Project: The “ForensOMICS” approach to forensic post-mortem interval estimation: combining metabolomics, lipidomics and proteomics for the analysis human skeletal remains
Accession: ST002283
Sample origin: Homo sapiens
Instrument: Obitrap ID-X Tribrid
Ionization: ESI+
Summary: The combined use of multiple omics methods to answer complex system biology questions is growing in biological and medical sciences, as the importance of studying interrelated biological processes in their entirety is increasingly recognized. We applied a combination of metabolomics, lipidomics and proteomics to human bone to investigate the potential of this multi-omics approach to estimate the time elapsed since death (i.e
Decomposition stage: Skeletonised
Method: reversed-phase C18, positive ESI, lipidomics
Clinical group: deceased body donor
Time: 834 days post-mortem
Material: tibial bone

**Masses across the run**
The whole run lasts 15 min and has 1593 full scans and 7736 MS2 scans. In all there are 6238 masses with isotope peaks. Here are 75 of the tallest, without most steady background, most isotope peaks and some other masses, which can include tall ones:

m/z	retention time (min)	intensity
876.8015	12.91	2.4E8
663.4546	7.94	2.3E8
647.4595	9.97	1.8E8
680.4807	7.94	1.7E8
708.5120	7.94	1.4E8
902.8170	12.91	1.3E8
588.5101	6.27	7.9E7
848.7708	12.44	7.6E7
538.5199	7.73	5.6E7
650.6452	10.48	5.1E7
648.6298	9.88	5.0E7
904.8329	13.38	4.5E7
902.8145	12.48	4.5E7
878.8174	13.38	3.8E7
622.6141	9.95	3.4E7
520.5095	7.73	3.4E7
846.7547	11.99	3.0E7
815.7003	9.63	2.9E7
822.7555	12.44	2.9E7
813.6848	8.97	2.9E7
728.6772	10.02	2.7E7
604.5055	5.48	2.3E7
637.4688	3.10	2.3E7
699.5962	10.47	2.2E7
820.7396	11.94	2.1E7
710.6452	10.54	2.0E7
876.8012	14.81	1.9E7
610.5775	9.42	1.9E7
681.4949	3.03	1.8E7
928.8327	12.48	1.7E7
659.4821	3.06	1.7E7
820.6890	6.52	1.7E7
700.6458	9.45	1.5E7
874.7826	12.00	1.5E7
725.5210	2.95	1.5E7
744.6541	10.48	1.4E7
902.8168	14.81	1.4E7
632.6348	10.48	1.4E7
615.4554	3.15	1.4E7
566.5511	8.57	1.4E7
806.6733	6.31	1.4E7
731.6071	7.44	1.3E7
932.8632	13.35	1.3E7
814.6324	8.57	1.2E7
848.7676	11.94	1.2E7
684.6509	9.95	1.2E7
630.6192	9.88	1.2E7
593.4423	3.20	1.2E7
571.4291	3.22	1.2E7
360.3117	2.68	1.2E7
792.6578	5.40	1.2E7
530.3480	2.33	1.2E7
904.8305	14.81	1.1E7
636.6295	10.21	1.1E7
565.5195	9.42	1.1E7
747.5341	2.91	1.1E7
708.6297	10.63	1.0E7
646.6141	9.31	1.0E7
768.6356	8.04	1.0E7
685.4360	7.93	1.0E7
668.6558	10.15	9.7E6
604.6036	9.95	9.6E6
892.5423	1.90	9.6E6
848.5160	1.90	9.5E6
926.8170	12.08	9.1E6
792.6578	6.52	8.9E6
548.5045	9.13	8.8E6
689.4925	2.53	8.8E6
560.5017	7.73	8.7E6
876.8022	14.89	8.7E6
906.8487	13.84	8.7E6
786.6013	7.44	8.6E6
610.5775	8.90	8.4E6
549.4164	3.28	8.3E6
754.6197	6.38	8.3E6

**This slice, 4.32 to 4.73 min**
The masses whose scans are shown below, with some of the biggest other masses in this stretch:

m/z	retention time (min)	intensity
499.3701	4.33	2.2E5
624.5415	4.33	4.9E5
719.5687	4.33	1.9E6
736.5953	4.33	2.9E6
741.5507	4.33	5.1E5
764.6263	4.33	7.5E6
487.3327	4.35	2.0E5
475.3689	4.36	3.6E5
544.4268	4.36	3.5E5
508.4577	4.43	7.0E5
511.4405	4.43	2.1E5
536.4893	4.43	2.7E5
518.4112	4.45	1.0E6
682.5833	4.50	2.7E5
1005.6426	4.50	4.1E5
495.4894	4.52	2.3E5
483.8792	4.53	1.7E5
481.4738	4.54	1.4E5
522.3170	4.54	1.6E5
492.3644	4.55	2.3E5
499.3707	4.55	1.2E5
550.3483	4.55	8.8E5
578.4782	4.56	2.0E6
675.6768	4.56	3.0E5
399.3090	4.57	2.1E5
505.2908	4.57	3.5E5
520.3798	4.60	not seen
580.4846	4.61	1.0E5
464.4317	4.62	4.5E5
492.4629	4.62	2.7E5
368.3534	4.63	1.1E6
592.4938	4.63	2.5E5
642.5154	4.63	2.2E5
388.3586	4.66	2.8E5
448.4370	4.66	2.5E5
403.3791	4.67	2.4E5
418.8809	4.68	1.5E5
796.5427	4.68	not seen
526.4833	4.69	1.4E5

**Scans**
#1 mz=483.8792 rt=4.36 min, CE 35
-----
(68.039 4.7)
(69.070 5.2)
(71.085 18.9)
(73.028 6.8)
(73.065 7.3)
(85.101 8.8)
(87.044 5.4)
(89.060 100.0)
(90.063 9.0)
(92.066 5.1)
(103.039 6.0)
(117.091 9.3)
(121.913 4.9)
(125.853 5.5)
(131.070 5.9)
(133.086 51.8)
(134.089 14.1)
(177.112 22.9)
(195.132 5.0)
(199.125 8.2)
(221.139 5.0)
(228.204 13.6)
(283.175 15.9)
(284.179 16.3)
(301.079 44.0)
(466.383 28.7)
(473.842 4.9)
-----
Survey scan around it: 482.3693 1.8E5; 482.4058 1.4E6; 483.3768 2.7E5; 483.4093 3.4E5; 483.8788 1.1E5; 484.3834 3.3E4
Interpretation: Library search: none. Formula: undetermined. Fragments with one fitting formula: 131.070 C6H11O3+, 117.091 C6H13O2+, 103.039 C4H7O3+, 89.060 C4H9O2+, 87.044 C4H7O2+, 85.101 C6H13+, 73.065 C4H9O+, 73.028 C3H5O2+, 71.085 C5H11+, 69.070 C5H9+. Often a marker: 89.060 (polyethylene glycol unit); isomers are possible. The spectrum may be mixed.

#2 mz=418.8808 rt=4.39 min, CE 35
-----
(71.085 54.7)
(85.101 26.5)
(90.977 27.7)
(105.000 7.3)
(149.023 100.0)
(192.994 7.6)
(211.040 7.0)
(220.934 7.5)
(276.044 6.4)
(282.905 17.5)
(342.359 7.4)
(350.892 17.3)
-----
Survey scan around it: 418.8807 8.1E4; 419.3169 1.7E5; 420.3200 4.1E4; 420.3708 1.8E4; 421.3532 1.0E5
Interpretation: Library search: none. Formula: undetermined. Fragments with one fitting formula: 85.101 C6H13+, 71.085 C5H11+. The spectrum may be mixed.

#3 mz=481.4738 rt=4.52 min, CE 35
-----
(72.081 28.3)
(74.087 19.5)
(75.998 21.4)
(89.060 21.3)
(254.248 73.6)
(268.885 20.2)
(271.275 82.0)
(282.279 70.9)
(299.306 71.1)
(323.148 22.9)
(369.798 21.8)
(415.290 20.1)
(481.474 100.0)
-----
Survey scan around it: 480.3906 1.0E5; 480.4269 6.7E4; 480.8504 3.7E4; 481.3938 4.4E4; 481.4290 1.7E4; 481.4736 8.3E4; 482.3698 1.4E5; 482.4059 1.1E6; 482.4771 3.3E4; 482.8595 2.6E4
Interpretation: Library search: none. Formula candidates: C30H61N2O2+, score 0.62. The first would be C30H60N2O2 as [M+H]+. If C30H61N2O2+: assigned ions: 299.306 C18H39N2O+, 282.279 C18H36NO+, 271.275 C16H35N2O+, 254.248 C16H32NO+, 72.081 C4H10N+. The spectrum may be mixed.

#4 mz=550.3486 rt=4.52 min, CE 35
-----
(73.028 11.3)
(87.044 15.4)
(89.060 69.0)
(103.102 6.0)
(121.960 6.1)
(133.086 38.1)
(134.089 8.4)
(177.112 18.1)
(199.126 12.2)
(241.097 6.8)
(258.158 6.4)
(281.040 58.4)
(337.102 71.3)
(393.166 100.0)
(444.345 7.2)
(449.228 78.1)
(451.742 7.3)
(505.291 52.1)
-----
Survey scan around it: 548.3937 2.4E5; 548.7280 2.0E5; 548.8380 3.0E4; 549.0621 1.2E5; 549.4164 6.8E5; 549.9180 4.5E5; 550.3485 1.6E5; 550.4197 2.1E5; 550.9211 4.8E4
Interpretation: Best ion formula, uncertain: C25H54NNaO8P+. This ion alone may not settle the call. Estimated probability 0.82. The spectrum may be mixed.
Fragment ions: 73.028: C3H5O2+; 87.044: C4H7O2+; 89.060: C4H9O2+; 177.112: C8H17O4+; 281.040: C7H15NaO8P+; 337.102: C11H23NaO8P+; 393.166: C15H31NaO8P+; 449.228: C19H39NaO8P+; 505.291: C23H47NaO8P+

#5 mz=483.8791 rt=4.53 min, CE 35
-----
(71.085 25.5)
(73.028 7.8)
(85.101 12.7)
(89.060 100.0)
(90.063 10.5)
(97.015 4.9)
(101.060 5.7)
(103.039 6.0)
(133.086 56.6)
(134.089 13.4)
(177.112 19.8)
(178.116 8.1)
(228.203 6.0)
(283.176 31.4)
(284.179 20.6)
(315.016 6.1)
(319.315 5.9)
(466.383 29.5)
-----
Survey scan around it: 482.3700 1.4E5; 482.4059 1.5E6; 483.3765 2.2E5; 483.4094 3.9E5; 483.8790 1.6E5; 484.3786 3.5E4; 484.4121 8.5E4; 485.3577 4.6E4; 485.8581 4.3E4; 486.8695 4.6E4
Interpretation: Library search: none. Formula: undetermined. Fragments with one fitting formula: 103.039 C4H7O3+, 101.060 C5H9O2+, 89.060 C4H9O2+, 85.101 C6H13+, 73.028 C3H5O2+, 71.085 C5H11+. Often a marker: 89.060 (polyethylene glycol unit); isomers are possible. The spectrum may be mixed.

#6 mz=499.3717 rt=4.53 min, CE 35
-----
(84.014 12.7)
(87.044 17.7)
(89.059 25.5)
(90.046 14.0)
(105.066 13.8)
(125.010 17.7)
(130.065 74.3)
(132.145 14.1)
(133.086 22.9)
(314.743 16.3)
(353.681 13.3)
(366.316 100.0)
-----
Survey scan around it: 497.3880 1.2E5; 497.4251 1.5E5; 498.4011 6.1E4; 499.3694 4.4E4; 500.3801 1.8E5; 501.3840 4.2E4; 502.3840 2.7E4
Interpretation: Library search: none. Formula: undetermined. Fragments with one fitting formula: 130.065 C9H8N+, 105.066 C3H9N2O2+, 89.059 C4H9O2+, 87.044 C4H7O2+. Often a marker: 130.065 (indole methylene), 89.059 (polyethylene glycol unit); isomers are possible.

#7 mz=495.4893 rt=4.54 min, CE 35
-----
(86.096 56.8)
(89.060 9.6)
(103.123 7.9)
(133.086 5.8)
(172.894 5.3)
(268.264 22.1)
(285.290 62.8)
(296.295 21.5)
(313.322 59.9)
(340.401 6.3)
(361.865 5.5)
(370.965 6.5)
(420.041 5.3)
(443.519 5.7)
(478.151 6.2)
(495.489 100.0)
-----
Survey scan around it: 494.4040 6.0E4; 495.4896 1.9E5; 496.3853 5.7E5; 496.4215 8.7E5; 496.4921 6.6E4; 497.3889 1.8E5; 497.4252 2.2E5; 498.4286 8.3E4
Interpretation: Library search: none. Formula candidates: C31H63N2O2+, score 0.75. The first would be C31H62N2O2 as [M+H]+. If C31H63N2O2+: fragment formulas: 313.322 C19H41N2O+, 296.295 C19H38NO+, 285.290 C17H37N2O+, 268.264 C17H34NO+, 103.123 C5H15N2+, 86.096 C5H12N+.

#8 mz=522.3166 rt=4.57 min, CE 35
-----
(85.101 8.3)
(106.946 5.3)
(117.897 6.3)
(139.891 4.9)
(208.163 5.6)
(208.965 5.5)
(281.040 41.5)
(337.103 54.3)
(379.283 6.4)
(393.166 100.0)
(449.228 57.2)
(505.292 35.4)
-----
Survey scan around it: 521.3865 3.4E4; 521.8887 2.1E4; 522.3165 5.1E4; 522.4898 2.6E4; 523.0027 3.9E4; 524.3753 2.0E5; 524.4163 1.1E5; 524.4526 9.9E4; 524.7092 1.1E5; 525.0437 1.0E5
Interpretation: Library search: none. Formula candidates: C27H44N3O7+, score 0.58. If C27H44N3O7+: fragment formulas: 505.292 C27H41N2O7+, 449.228 C23H33N2O7+, 393.166 C19H25N2O7+, 379.283 C23H39O4+, 337.103 C15H17N2O7+, 281.040 C11H9N2O7+, 85.101 C6H13+.

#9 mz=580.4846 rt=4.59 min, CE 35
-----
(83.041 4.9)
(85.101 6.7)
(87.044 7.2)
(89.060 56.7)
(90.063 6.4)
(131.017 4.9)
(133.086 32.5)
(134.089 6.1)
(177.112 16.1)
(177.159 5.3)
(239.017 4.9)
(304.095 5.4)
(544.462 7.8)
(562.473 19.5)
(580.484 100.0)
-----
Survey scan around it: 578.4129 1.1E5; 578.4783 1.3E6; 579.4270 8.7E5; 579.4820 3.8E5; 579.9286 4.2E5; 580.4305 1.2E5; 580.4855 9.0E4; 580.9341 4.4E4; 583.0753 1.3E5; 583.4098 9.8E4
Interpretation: Best ion formula, uncertain: C35H64NO5+. What was isolated is the M+2 isotope of that ion. Estimated probability 0.73. The spectrum may be mixed.

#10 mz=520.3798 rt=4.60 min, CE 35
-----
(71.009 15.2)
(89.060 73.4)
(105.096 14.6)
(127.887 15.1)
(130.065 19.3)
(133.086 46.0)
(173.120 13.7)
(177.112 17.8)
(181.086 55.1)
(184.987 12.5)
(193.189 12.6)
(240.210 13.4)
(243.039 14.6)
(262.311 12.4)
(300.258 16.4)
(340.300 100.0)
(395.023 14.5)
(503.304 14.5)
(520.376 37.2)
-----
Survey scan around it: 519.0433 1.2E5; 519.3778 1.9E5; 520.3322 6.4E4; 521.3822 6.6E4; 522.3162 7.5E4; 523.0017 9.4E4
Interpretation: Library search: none. Formula: undetermined. Fragments with one fitting formula: 130.065 C9H8N+, 89.060 C4H9O2+. Often a marker: 130.065 (indole methylene), 89.060 (polyethylene glycol unit); isomers are possible.

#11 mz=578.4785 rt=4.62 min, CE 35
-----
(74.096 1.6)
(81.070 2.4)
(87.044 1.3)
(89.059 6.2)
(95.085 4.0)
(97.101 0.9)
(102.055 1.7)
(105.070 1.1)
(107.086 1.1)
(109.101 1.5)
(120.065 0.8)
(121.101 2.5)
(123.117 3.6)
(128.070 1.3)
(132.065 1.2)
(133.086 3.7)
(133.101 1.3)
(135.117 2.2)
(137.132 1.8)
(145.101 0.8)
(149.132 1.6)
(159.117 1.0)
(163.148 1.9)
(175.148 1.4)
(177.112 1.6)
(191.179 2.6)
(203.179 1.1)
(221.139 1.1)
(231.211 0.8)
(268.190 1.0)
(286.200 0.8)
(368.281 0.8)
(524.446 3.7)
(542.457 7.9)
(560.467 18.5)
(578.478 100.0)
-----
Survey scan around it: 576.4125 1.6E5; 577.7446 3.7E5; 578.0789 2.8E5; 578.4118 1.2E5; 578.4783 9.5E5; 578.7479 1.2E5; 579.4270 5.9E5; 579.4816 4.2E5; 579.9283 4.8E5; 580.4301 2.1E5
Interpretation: Likely formula C35H63NO5 ([M+H]+, ion C35H64NO5+). Estimated probability 0.97.
Candidates for C35H63NO5 [M+H]+, with the chance of each: 7% 35-Amino-30,31,32,33,34-bacteriohopanepentol, CC(C(O)C(O)C(O)C(O)C(O)CN)C1CCC2(C)C1CCC1(C)C2CCC2C3(C)CCCC(C)(C)C3CCC21C; 3% CC1(C)CCCC2(C)C1CCC1(C)C2CCC2C3(C)CCC(C(CO)CC(O)C(O)C(O)C(O)CN)C3CCC21C; 90% something else
Fragment ions: 74.096: C4H12N+; 81.070: C6H9+; 87.044: C4H7O2+; 95.085: C7H11+; 97.101: C7H13+; 102.055: C4H8NO2+; 105.070: C8H9+; 107.086: C8H11+; 109.101: C8H13+; 120.065: C4H10NO3+; 121.101: C9H13+; 123.117: C9H15+; 128.070: C6H10NO2+; 132.065: C5H10NO3+; 135.117: C10H15+; 137.132: C10H17+; 145.101: C11H13+; 149.132: C11H17+; 159.117: C12H15+; 163.148: C12H19+; 175.148: C13H19+; 191.179: C14H23+; 203.179: C15H23+; 231.211: C17H27+; 268.190: C15H26NO3+; 286.200: C15H28NO4+; 368.281: C21H38NO4+; 524.446: C35H58NO2+; 542.457: C35H60NO3+; 560.467: C35H62NO4+; 578.478: C35H64NO5+ (precursor)

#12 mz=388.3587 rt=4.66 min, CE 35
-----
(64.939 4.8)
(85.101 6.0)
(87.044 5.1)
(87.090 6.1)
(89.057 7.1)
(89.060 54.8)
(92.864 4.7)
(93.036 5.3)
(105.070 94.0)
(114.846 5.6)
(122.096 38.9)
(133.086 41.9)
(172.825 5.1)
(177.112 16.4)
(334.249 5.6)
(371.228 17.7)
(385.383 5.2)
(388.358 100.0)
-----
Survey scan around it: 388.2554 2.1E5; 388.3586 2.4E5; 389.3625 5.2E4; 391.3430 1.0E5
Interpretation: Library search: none. Formula: undetermined. Fragments with one fitting formula: 122.096 C8H12N+, 105.070 C8H9+, 89.060 C4H9O2+, 87.044 C4H7O2+, 85.101 C6H13+. Often a marker: 89.060 (polyethylene glycol unit); isomers are possible.

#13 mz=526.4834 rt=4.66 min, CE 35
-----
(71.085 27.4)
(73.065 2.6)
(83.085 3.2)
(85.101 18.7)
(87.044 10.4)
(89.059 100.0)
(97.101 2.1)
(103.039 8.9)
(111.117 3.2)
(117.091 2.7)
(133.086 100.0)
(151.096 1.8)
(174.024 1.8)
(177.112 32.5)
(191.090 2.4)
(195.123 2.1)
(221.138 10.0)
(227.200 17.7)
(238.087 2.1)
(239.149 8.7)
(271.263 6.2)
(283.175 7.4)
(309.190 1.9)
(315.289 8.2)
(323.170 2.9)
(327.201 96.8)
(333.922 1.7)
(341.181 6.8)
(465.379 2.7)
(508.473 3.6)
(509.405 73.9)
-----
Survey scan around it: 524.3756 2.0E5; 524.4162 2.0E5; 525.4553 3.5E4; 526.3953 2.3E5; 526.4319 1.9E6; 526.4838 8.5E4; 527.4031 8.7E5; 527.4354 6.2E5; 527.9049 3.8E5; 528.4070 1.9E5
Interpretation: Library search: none. Formula: undetermined. Fragments with one fitting formula: 103.039 C4H7O3+, 89.059 C4H9O2+, 87.044 C4H7O2+, 85.101 C6H13+, 71.085 C5H11+. Often a marker: 89.059 (polyethylene glycol unit); isomers are possible. The spectrum may be mixed.

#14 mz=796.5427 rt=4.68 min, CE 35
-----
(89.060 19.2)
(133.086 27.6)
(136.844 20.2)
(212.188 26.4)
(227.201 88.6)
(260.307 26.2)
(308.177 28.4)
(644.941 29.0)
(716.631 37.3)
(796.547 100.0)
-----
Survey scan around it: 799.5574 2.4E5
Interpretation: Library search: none. Formula: undetermined. Fragments with one fitting formula: 89.060 C4H9O2+. Often a marker: 89.060 (polyethylene glycol unit); isomers are possible.

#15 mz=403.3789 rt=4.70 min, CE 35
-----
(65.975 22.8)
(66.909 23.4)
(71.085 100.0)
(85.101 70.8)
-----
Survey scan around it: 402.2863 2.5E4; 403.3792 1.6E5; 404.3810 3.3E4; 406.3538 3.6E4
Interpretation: Ion formula C24H51O4+; adduct and structure open. Estimated probability 0.94.
Candidates for C24H50O4 [M+H]+, with the chance of each: 12% 2-[2-(2-octadecoxyethoxy)ethoxy]ethanol, CCCCCCCCCCCCCCCCCCOCCOCCOCCO; 8% 2,2-didecoxybutane-1,3-diol, CCCCCCCCCCOC(CO)(OCCCCCCCCCC)C(C)O; 6% 1-(1-hydroxydodecylperoxy)dodecan-1-ol, CCCCCCCCCCCC(O)OOC(O)CCCCCCCCCCC; 74% something else
Fragment ions: 71.085: C5H11+; 85.101: C6H13+

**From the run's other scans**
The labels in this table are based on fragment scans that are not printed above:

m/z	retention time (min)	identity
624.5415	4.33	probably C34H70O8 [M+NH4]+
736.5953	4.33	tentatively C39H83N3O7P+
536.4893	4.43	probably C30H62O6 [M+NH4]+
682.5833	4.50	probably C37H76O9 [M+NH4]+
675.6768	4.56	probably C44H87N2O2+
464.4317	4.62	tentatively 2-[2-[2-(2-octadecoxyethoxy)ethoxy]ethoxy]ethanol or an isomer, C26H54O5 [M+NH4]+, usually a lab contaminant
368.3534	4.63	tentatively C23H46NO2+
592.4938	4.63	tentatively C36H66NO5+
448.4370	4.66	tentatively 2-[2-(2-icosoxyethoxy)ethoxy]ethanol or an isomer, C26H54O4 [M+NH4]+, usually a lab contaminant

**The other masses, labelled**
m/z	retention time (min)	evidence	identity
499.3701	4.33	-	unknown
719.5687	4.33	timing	probably [M+H]+ of the molecule that gives 736.5953 (tentatively C39H79N2O7P)
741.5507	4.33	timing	probably [M+Na]+ of the molecule that gives 736.5953 (tentatively C39H79N2O7P)
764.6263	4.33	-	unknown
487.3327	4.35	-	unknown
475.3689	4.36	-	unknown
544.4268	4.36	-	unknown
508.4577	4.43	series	probably a PEG-type polymer or detergent, one of a series with steps of C2H4O
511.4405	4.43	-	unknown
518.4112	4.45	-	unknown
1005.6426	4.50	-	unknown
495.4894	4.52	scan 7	unknown
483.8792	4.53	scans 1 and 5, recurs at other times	unknown (perhaps background, or a peak's tail)
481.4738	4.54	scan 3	unknown
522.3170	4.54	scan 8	unknown
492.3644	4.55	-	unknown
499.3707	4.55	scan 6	unknown
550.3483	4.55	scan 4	tentatively C25H54NNaO8P+ (the spectrum may be mixed)
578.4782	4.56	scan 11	probably C35H63NO5 [M+H]+
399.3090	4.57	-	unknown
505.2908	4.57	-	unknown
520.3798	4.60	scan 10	unknown
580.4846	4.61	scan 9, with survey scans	probably an isotope peak of 578.4782
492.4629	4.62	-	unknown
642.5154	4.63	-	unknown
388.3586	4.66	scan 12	unknown
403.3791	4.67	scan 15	C24H51O4+
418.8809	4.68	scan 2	unknown
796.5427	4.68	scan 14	unknown
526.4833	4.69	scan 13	unknown

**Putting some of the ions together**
- At 4.33 min, 3 masses probably come from one molecule, C39H79N2O7P: 736.5953 [M+NH4]+, 719.5687 [M+H]+ and 741.5507 [M+Na]+.